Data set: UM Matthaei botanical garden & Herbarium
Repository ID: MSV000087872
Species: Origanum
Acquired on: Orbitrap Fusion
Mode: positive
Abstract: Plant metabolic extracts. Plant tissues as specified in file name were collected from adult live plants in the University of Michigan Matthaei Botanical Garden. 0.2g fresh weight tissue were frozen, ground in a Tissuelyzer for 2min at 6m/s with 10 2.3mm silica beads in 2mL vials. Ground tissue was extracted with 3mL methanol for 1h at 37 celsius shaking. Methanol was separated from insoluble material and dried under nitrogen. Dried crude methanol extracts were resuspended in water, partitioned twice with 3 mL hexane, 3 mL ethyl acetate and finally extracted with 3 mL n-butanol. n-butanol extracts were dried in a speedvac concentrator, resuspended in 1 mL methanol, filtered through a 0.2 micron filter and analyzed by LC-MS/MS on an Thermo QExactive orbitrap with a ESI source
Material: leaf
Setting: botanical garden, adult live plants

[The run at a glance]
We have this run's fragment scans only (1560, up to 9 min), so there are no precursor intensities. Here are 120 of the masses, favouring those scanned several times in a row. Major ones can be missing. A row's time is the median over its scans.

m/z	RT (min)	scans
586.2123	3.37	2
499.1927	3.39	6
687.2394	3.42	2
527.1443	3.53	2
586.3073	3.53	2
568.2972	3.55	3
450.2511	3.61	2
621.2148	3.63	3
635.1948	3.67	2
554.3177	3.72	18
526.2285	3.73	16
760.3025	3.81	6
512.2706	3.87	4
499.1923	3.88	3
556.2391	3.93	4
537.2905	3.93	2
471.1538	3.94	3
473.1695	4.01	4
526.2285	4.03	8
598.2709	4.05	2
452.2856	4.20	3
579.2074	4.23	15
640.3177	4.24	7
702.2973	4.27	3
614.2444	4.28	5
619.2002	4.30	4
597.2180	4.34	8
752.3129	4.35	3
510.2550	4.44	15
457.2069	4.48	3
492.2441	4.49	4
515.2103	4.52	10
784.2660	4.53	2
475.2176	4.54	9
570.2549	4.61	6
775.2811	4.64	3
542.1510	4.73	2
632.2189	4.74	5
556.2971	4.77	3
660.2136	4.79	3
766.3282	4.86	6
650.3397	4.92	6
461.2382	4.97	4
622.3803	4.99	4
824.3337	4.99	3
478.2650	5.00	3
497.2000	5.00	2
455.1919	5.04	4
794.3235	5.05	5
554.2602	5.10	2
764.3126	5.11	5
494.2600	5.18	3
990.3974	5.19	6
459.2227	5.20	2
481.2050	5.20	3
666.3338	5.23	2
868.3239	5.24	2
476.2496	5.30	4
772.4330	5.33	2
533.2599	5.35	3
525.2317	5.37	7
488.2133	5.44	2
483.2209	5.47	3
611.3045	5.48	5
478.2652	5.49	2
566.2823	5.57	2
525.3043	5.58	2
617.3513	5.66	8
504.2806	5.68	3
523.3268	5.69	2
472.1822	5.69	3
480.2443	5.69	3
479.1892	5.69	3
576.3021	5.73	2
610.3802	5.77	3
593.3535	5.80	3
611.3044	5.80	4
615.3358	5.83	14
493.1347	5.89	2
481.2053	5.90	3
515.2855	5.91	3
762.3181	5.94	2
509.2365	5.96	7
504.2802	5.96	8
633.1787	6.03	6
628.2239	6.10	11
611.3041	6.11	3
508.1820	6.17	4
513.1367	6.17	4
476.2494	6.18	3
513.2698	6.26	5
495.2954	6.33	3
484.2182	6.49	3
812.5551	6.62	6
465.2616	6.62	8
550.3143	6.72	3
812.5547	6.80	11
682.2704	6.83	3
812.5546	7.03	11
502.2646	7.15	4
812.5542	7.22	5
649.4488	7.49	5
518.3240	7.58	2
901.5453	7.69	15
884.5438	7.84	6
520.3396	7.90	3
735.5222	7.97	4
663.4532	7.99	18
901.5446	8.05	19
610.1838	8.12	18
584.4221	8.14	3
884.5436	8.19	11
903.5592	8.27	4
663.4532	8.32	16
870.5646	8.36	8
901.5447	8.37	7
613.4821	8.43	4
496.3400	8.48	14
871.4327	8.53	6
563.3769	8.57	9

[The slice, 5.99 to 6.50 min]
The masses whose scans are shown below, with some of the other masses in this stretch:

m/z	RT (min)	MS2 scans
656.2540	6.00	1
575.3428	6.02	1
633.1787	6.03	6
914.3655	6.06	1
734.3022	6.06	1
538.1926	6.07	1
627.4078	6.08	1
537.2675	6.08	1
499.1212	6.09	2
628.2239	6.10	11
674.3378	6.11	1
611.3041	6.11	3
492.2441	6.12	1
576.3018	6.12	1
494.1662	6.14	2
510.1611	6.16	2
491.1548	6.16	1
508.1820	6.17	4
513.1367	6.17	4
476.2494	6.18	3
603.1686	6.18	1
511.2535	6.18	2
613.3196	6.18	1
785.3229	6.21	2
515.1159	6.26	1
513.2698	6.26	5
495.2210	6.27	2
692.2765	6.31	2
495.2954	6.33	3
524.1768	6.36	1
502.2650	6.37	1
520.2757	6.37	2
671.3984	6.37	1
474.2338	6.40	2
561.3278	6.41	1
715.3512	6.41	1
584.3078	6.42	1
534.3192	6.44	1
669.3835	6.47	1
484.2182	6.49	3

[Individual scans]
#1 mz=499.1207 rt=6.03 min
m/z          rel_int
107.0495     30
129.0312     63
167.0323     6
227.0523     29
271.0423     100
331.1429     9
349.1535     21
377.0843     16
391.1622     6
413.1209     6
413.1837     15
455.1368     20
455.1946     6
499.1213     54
Ion C23H24NaO11+, likely [M+Na]+ of C23H24O11; structure open. Estimated probability 0.96. Class: Organooxygen compounds.
Candidates for C23H24O11 [M+Na]+, with the chance of each:
- O=C(O)CC(=O)OCC1OC(Oc2ccccc2COC(=O)c2ccccc2)C(O)C(O)C1O (in silico), p=20%
- not listed, p=80%
Assigned peaks:
- 107.0495 C7H7O+
- 129.0312 C7H6NaO+
- 167.0323 C6H8NaO4+
- 227.0523 C8H12NaO6+
- 271.0423 C9H12NaO8+
- 377.0843 C16H18NaO9+
- 413.1209 C20H22NaO8+ (C3H2O3 lost)
- 499.1213 precursor

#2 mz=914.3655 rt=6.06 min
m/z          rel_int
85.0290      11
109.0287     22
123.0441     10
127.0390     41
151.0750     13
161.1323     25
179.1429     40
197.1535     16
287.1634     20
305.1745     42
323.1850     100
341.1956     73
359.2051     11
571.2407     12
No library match. No confident formula. Small ions: 161.1323 C12H17+, 109.0287 C6H5O2+, 85.0290 C4H5O2+.

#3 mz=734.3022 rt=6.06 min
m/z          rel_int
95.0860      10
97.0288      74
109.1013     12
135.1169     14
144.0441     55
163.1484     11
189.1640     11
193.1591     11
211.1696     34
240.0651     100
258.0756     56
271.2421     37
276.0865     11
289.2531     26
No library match. Candidate ion formulas, none certain: C36H48NO15+ 0.42. Small ions: 163.1484 C12H19+, 135.1169 C10H15+, 109.1013 C8H13+, 97.0288 C5H5O2+, 95.0860 C7H11+.

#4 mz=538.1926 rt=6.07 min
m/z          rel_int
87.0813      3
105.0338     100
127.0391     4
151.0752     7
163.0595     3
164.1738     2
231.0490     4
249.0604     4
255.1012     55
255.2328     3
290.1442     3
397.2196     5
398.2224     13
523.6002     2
Tentative composition C25H32NO12+. Estimated probability 0.64.
Assigned peaks:
- 105.0338 C7H5O+
- 151.0752 C9H11O2+
- 231.0490 C9H11O7+
- 249.0604 C9H13O8+
- 255.1012 C16H15O3+

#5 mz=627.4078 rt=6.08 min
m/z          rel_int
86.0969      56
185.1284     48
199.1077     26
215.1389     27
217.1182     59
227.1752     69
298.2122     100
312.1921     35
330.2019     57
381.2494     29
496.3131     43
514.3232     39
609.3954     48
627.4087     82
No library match. No confident formula. Small ions: 86.0969 C5H12N+. Commonly read as 86.0969 (leucine or isoleucine immonium), though other structures fit.

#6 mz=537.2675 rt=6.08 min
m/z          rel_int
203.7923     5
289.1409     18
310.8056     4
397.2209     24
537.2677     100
Tentative composition C26H42NaO10+. A better scan would help confirm this. Estimated probability 0.74.
Assigned peaks:
- 289.1409 C15H22NaO4+
- 537.2677 precursor

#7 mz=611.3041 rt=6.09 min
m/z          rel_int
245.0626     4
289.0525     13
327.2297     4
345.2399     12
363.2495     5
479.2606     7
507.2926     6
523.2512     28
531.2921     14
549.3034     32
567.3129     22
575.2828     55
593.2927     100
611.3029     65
Ion C29H48NaO12+, likely [M+Na]+ of C29H48O12; structure open. Estimated probability 0.96. Class: Prenol lipids.
Assigned peaks:
- 245.0626 C8H14NaO7+
- 289.0525 C9H14NaO9+
- 327.2297 C20H32NaO2+
- 345.2399 C20H34NaO3+
- 363.2495 C20H36NaO4+
- 479.2606 C24H40NaO8+
- 507.2926 C26H44NaO8+
- 523.2512 C25H40NaO10+ (C4H8O2 lost)
- 531.2921 C28H44NaO8+ (CH4O4 lost)
- 549.3034 C28H46NaO9+ (CH2O3 lost)
- 567.3129 C28H48NaO10+ (CO2 lost)
- 593.2927 C29H46NaO11+ (H2O lost)
- 611.3029 precursor

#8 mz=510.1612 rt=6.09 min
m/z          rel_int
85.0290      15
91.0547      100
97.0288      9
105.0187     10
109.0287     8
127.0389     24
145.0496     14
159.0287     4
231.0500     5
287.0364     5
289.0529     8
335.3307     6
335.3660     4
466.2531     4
Ion C23H28NO12+, likely [M+NH4]+ of C23H24O12; structure open. Estimated probability 0.98.
Assigned peaks:
- 85.0290 C4H5O2+
- 91.0547 C7H7+
- 97.0288 C5H5O2+
- 105.0187 C3H5O4+
- 109.0287 C6H5O2+
- 145.0496 C6H9O4+
- 159.0287 C6H7O5+
- 231.0500 C9H11O7+

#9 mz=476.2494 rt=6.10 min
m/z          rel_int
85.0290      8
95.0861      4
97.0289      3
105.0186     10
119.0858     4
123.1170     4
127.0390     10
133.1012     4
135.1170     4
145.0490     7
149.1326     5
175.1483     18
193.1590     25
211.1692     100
Ion C22H38NO10+, likely [M+NH4]+ of C22H34O10; structure open. Estimated probability 0.98.
Candidates for C22H34O10 [M+NH4]+, with the chance of each:
- CC1=CC(=O)CC(C)(C)C1CCC(C)OC1OC(COC(=O)CC(=O)O)C(O)C(O)C1O, p=40%
- not listed, p=60%
Assigned peaks:
- 85.0290 C4H5O2+
- 105.0186 C3H5O4+
- 119.0858 C9H11+
- 133.1012 C10H13+
- 145.0490 C6H9O4+
- 149.1326 C11H17+
- 175.1483 C13H19+
- 193.1590 C13H21O+
- 211.1692 C13H23O2+

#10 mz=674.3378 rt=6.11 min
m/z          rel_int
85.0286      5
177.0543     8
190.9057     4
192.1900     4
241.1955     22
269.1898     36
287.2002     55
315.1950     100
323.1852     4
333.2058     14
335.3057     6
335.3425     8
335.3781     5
Ion C32H52NO14+, likely [M+NH4]+ of C32H48O14; structure open. Estimated probability 0.97. Class: Prenol lipids.
Assigned peaks:
- 85.0286 C4H5O2+
- 177.0543 C10H9O3+
- 241.1955 C18H25+
- 269.1898 C19H25O+
- 287.2002 C19H27O2+
- 315.1950 C20H27O3+
- 333.2058 C20H29O4+

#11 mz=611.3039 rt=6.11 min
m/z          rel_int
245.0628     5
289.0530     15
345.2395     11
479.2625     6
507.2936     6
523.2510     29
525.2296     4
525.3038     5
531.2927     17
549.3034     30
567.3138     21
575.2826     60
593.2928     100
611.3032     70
Ion C29H48NaO12+, likely [M+Na]+ of C29H48O12; structure open. Estimated probability 0.96. Class: Prenol lipids.
Assigned peaks:
- 245.0628 C8H14NaO7+
- 289.0530 C9H14NaO9+
- 345.2395 C20H34NaO3+
- 479.2625 C24H40NaO8+
- 523.2510 C25H40NaO10+ (C4H8O2 lost)
- 525.2296 C24H38NaO11+ (C5H10O lost)
- 525.3038 C26H46NaO9+ (C3H2O3 lost)
- 531.2927 C28H44NaO8+ (CH4O4 lost)
- 549.3034 C28H46NaO9+ (CH2O3 lost)
- 567.3138 C28H48NaO10+ (CO2 lost)
- 593.2928 C29H46NaO11+ (H2O lost)
- 611.3032 precursor

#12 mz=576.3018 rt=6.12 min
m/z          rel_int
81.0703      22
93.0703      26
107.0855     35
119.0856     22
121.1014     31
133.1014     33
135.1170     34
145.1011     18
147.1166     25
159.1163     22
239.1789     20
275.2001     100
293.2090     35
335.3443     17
Tentative composition C27H46NO12+. Estimated probability 0.64.
Assigned peaks:
- 81.0703 C6H9+
- 93.0703 C7H9+
- 107.0855 C8H11+
- 119.0856 C9H11+
- 121.1014 C9H13+
- 133.1014 C10H13+
- 135.1170 C10H15+
- 145.1011 C11H13+
- 147.1166 C11H15+
- 159.1163 C12H15+
- 239.1789 C18H23+
- 275.2001 C18H27O2+

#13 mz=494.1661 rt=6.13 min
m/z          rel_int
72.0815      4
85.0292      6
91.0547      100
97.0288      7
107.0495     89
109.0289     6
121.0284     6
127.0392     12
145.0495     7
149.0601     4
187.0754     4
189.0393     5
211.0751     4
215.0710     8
Appears at about the same time as scan 1, and together they fit one molecule, C23H24O11, as [M+Na]+ there and [M+NH4]+ here. That would make the ion C23H28NO11+.
Assigned peaks:
- 85.0292 C4H5O2+
- 91.0547 C7H7+
- 97.0288 C5H5O2+
- 107.0495 C7H7O+
- 109.0289 C6H5O2+
- 121.0284 C7H5O2+
- 145.0495 C6H9O4+
- 189.0393 C7H9O6+
- 211.0751 C14H11O2+
- 215.0710 C13H11O3+

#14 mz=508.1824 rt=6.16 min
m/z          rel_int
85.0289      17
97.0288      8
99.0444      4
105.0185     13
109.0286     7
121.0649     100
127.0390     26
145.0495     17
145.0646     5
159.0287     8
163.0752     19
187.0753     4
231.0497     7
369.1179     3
Ion C24H30NO11+, likely [M+NH4]+ of C24H26O11; structure open. Estimated probability 0.83.
Assigned peaks:
- 85.0289 C4H5O2+
- 97.0288 C5H5O2+
- 105.0185 C3H5O4+
- 109.0286 C6H5O2+
- 121.0649 C8H9O+
- 145.0495 C6H9O4+
- 145.0646 C10H9O+
- 159.0287 C6H7O5+
- 163.0752 C10H11O2+
- 231.0497 C9H11O7+

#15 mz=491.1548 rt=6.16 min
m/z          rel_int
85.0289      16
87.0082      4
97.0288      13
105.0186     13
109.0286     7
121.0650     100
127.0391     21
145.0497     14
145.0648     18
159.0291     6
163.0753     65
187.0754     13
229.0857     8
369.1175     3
Elutes with scan 14, and together they fit one molecule, C24H26O11, as [M+NH4]+ there and [M+H]+ here. That would make the ion C24H27O11+.
Assigned peaks:
- 85.0289 C4H5O2+
- 97.0288 C5H5O2+
- 105.0186 C3H5O4+
- 109.0286 C6H5O2+
- 121.0650 C8H9O+
- 145.0497 C6H9O4+
- 145.0648 C10H9O+
- 159.0291 C6H7O5+
- 163.0753 C10H11O2+
- 187.0754 C12H11O2+
- 229.0857 C14H13O3+

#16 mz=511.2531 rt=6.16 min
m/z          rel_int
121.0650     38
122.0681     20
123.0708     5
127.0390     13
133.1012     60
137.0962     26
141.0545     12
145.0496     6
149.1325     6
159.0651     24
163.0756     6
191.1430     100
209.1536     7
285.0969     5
Ion C26H39O10+, likely [M+H]+ of C26H38O10; structure open. Estimated probability 0.74. Class: Prenol lipids. A better scan would help confirm this.
Assigned peaks:
- 121.0650 C8H9O+
- 133.1012 C10H13+
- 137.0962 C9H13O+
- 141.0545 C7H9O3+
- 145.0496 C6H9O4+
- 149.1325 C11H17+
- 159.0651 C7H11O4+
- 163.0756 C10H11O2+
- 191.1430 C13H19O+
- 209.1536 C13H21O2+
- 285.0969 C13H17O7+

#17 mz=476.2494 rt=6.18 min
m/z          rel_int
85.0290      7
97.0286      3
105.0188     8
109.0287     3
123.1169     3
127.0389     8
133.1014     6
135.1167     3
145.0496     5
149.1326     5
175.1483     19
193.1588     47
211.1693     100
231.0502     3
Ion C22H38NO10+, likely [M+NH4]+ of C22H34O10; structure open. Estimated probability 0.98.
Candidates for C22H34O10 [M+NH4]+, with the chance of each:
- CC1=CC(=O)CC(C)(C)C1CCC(C)OC1OC(COC(=O)CC(=O)O)C(O)C(O)C1O, p=40%
- not listed, p=60%
Assigned peaks:
- 85.0290 C4H5O2+
- 105.0188 C3H5O4+
- 133.1014 C10H13+
- 145.0496 C6H9O4+
- 149.1326 C11H17+
- 175.1483 C13H19+
- 193.1588 C13H21O+
- 211.1693 C13H23O2+

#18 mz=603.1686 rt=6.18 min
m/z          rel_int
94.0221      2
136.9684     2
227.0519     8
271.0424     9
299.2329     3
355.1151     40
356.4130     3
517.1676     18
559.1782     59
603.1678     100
Ion C27H32NaO14+, likely [M+Na]+ of C27H32O14; structure open. Estimated probability 0.95.
Assigned peaks:
- 227.0519 C8H12NaO6+
- 271.0424 C9H12NaO8+
- 355.1151 C18H20NaO6+
- 517.1676 C24H30NaO11+ (C3H2O3 lost)
- 559.1782 C26H32NaO12+ (CO2 lost)
- 603.1678 precursor

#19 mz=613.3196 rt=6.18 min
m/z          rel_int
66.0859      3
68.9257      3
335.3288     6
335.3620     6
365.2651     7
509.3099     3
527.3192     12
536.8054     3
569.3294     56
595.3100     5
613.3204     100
Tentative composition C29H50NaO12+. Estimated probability 0.60.
Assigned peaks:
- 335.3288 C21H44NaO+
- 365.2651 C20H38NaO4+
- 527.3192 C26H48NaO9+ (C3H2O3 lost)
- 569.3294 C28H50NaO10+ (CO2 lost)
- 595.3100 C29H48NaO11+ (H2O lost)
- 613.3204 precursor

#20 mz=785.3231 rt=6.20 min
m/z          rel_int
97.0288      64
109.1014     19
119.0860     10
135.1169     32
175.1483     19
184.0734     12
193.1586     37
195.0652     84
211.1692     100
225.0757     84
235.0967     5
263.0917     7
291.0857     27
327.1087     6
Tentative composition C37H53O18+. This ion alone may not settle the call. Estimated probability 0.69.
Assigned peaks:
- 97.0288 C5H5O2+
- 109.1014 C8H13+
- 119.0860 C9H11+
- 135.1169 C10H15+
- 175.1483 C13H19+
- 193.1586 C13H21O+
- 195.0652 C10H11O4+
- 211.1692 C13H23O2+
- 225.0757 C11H13O5+
- 235.0967 C13H15O4+
- 263.0917 C14H15O5+
- 291.0857 C15H15O6+
- 327.1087 C15H19O8+

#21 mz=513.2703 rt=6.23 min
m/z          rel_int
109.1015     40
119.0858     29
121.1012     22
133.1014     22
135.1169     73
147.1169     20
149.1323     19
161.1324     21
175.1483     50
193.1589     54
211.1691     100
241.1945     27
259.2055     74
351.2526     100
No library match. Candidate ion formulas, none certain: C26H41O10+ 0.78. If C26H41O10+: assigned product ions: 351.2526 C21H35O4+, 259.2055 C18H27O+, 241.1945 C18H25+, 211.1691 C13H23O2+, 193.1589 C13H21O+, 175.1483 C13H19+, 161.1324 C12H17+, 149.1323 C11H17+, 147.1169 C11H15+, 135.1169 C10H15+, 133.1014 C10H13+, 121.1012 C9H13+, 119.0858 C9H11+, 109.1015 C8H13+.

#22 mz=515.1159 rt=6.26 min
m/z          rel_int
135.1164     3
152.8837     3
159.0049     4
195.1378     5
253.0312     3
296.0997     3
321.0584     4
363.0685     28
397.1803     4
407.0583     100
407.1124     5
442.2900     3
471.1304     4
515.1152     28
Ion C23H24NaO12+, likely [M+Na]+ of C23H24O12; structure open. Estimated probability 0.93.
Assigned peaks:
- 159.0049 C7H4NaO3+
- 195.1378 C12H19O2+
- 363.0685 C15H16NaO9+
- 407.0583 C16H16NaO11+
- 407.1124 C21H20NaO7+
- 515.1152 precursor

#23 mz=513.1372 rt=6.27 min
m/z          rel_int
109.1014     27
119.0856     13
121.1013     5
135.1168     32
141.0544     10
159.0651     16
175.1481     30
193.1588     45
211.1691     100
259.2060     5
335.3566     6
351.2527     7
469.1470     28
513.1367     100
Comes out with scan 14, and the two masses fit one molecule, C24H26O11, as [M+NH4]+ there and [M+Na]+ here. So this ion is probably C24H26NaO11+.
Assigned peaks:
- 109.1014 C8H13+
- 119.0856 C9H11+
- 121.1013 C9H13+
- 135.1168 C10H15+
- 141.0544 C7H9O3+
- 159.0651 C7H11O4+
- 175.1481 C13H19+
- 193.1588 C13H21O+
- 469.1470 C23H26NaO9+ (CO2 lost)
- 513.1367 precursor

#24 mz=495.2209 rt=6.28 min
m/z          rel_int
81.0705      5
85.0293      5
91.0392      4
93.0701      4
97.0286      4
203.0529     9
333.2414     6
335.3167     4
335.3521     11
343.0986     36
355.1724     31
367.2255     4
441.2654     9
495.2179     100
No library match. No confident formula. Small ions: 97.0286 C5H5O2+, 93.0701 C7H9+, 91.0392 C3H7O3+, 85.0293 C4H5O2+, 81.0705 C6H9+.

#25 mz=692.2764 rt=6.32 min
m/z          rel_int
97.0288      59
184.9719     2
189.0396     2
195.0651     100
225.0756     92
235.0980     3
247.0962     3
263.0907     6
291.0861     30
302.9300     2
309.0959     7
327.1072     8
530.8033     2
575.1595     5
Level 4: C30H42O17 | [M+NH4]+.
Assigned peaks:
- 97.0288 C5H5O2+
- 195.0651 C10H11O4+
- 225.0756 C11H13O5+
- 263.0907 C14H15O5+
- 291.0861 C15H15O6+
- 309.0959 C15H17O7+
- 327.1072 C15H19O8+
- 575.1595 C24H31O16+

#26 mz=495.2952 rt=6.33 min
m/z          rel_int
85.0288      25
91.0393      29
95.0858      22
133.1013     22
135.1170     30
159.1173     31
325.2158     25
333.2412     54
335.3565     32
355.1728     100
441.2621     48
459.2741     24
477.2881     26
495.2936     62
Tentative composition C27H43O8+. This ion alone may not settle the call. Estimated probability 0.85.
Assigned peaks:
- 85.0288 C4H5O2+
- 91.0393 C3H7O3+
- 95.0858 C7H11+
- 133.1013 C10H13+
- 135.1170 C10H15+
- 159.1173 C12H15+
- 333.2412 C21H33O3+
- 441.2621 C27H37O5+ (3 H2O lost)
- 459.2741 C27H39O6+ (2 H2O lost)
- 495.2936 precursor

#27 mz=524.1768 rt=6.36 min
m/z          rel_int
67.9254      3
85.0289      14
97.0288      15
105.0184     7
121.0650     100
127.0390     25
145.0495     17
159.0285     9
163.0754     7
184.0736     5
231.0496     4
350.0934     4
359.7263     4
Ion C24H30NO12+, likely [M+NH4]+ of C24H26O12; structure open. Estimated probability 0.90.
Assigned peaks:
- 85.0289 C4H5O2+
- 97.0288 C5H5O2+
- 105.0184 C3H5O4+
- 121.0650 C8H9O+
- 145.0495 C6H9O4+
- 159.0285 C6H7O5+
- 163.0754 C10H11O2+
- 231.0496 C9H11O7+

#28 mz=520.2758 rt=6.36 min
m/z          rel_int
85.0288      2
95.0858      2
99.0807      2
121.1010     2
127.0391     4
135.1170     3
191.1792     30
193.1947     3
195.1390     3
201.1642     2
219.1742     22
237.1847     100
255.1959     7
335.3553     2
Ion C24H42NO11+, likely [M+NH4]+ of C24H38O11; structure open. Estimated probability 0.99.
Assigned peaks:
- 191.1792 C14H23+
- 219.1742 C15H23O+
- 237.1847 C15H25O2+
- 255.1959 C15H27O3+

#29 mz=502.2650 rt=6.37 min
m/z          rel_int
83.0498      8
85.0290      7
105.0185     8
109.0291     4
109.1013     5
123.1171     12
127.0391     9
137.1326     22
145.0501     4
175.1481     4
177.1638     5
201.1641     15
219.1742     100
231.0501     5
Ion C24H40NO10+, likely [M+NH4]+ of C24H36O10; structure open. Estimated probability 0.98.
Assigned peaks:
- 83.0498 C5H7O+
- 85.0290 C4H5O2+
- 105.0185 C3H5O4+
- 109.1013 C8H13+
- 123.1171 C9H15+
- 137.1326 C10H17+
- 177.1638 C13H21+
- 201.1641 C15H21+
- 219.1742 C15H23O+
- 231.0501 C9H11O7+

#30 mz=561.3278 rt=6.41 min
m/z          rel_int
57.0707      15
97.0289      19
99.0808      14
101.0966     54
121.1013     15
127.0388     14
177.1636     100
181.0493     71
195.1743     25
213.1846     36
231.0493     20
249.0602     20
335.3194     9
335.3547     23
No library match. No confident formula. Small ions: 121.1013 C9H13+, 101.0966 C6H13O+, 99.0808 C6H11O+, 97.0289 C5H5O2+, 57.0707 C4H9+.

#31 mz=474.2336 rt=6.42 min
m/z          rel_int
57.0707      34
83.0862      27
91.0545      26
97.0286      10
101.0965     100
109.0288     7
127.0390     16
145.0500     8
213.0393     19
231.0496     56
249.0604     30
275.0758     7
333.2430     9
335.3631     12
Ion C22H36NO10+, likely [M+NH4]+ of C22H32O10; structure open. Estimated probability 0.96.
Assigned peaks:
- 57.0707 C4H9+
- 83.0862 C6H11+
- 91.0545 C7H7+
- 97.0286 C5H5O2+
- 101.0965 C6H13O+
- 109.0288 C6H5O2+
- 145.0500 C6H9O4+
- 213.0393 C9H9O6+
- 231.0496 C9H11O7+
- 249.0604 C9H13O8+
- 275.0758 C11H15O8+
- 333.2430 C21H33O3+

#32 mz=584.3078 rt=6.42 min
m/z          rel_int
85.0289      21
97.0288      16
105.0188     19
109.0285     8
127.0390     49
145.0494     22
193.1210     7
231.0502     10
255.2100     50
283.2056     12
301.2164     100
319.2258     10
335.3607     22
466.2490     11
Ion C29H46NO11+, likely [M+NH4]+ of C29H42O11; structure open. Estimated probability 0.97.
Assigned peaks:
- 85.0289 C4H5O2+
- 97.0288 C5H5O2+
- 105.0188 C3H5O4+
- 109.0285 C6H5O2+
- 145.0494 C6H9O4+
- 231.0502 C9H11O7+
- 255.2100 C19H27+
- 283.2056 C20H27O+
- 301.2164 C20H29O2+
- 319.2258 C20H31O3+

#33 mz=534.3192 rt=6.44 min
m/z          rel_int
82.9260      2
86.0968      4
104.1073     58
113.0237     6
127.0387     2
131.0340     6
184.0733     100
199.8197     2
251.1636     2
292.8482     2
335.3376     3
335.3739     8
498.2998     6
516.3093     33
Likely the lipid PC 18:2 (C26H48NO8P, [M+H]+). Estimated probability 0.86.
Assigned peaks:
- 104.1073 C5H14NO+
- 113.0237 C5H5O3+
- 131.0340 C5H7O4+
- 184.0733 C5H15NO4P+
- 498.2998 C26H45NO6P+ (2 H2O lost)
- 516.3093 C26H47NO7P+ (H2O lost)

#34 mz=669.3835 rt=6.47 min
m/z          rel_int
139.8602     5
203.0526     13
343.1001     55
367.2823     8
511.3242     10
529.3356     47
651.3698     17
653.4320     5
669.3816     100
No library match. Candidate ion formulas, none certain: C33H58NaO12+ 0.60. The first would be C33H58O12 as [M+Na]+. If C33H58NaO12+: fragments: 651.3698 C33H56NaO11+, 511.3242 C26H48NaO8+, 367.2823 C20H40NaO4+, 343.1001 C13H20NaO9+, 203.0526 C6H12NaO6+.

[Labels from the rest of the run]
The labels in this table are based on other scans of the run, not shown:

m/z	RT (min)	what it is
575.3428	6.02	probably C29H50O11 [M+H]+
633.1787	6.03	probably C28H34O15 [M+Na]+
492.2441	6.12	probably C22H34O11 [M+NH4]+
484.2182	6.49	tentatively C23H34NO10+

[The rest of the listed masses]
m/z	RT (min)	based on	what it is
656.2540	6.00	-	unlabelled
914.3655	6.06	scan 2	unlabelled
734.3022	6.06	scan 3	unlabelled
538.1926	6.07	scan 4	tentatively C25H32NO12+
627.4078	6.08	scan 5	unlabelled
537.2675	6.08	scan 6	tentatively C26H42NaO10+
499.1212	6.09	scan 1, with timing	probably [M+Na]+ of the molecule that gives 494.1662 (C23H24O11)
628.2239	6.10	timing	probably [M+NH4]+ of the molecule that gives 633.1787 (C28H34O15)
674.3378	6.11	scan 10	probably C32H48O14 [M+NH4]+
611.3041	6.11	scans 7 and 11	probably C29H48O12 [M+Na]+
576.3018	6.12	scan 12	tentatively C27H46NO12+
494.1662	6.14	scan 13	probably C23H24O11 [M+NH4]+
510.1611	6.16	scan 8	probably C23H24O12 [M+NH4]+
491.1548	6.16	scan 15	probably C24H26O11 [M+H]+
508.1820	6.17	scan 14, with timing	probably [M+NH4]+ of the molecule that gives 491.1548 (C24H26O11)
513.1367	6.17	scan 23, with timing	probably [M+Na]+ of the molecule that gives 491.1548 (C24H26O11)
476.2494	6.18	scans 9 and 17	probably C22H34O10 [M+NH4]+
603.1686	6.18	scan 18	probably C27H32O14 [M+Na]+
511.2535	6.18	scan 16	probably C26H38O10 [M+H]+
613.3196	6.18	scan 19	tentatively C29H50NaO12+
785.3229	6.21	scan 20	tentatively C37H53O18+
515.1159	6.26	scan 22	probably C23H24O12 [M+Na]+
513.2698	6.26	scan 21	unlabelled
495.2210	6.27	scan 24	unlabelled
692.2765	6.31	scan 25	probably C30H42O17 [M+NH4]+
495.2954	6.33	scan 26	tentatively C27H43O8+
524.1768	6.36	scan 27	probably C24H26O12 [M+NH4]+
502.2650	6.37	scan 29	probably C24H36O10 [M+NH4]+
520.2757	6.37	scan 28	probably C24H38O11 [M+NH4]+
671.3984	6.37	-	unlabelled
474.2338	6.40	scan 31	probably C22H32O10 [M+NH4]+
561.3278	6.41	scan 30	unlabelled
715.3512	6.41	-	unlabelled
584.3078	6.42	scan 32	probably C29H42O11 [M+NH4]+
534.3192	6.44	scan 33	likely PC 18:2, C26H48NO8P [M+H]+
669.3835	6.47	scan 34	unlabelled

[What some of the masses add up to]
- At 6.03 min, 2 masses probably come from one molecule, C28H34O15: 633.1787 [M+Na]+ and 628.2239 [M+NH4]+.
- At 6.14 min, 2 masses probably come from one molecule, C23H24O11: 494.1662 [M+NH4]+ and 499.1212 [M+Na]+.
- At 6.16 min, 3 masses probably come from one molecule, C24H26O11: 491.1548 [M+H]+, 513.1367 [M+Na]+ and 508.1820 [M+NH4]+.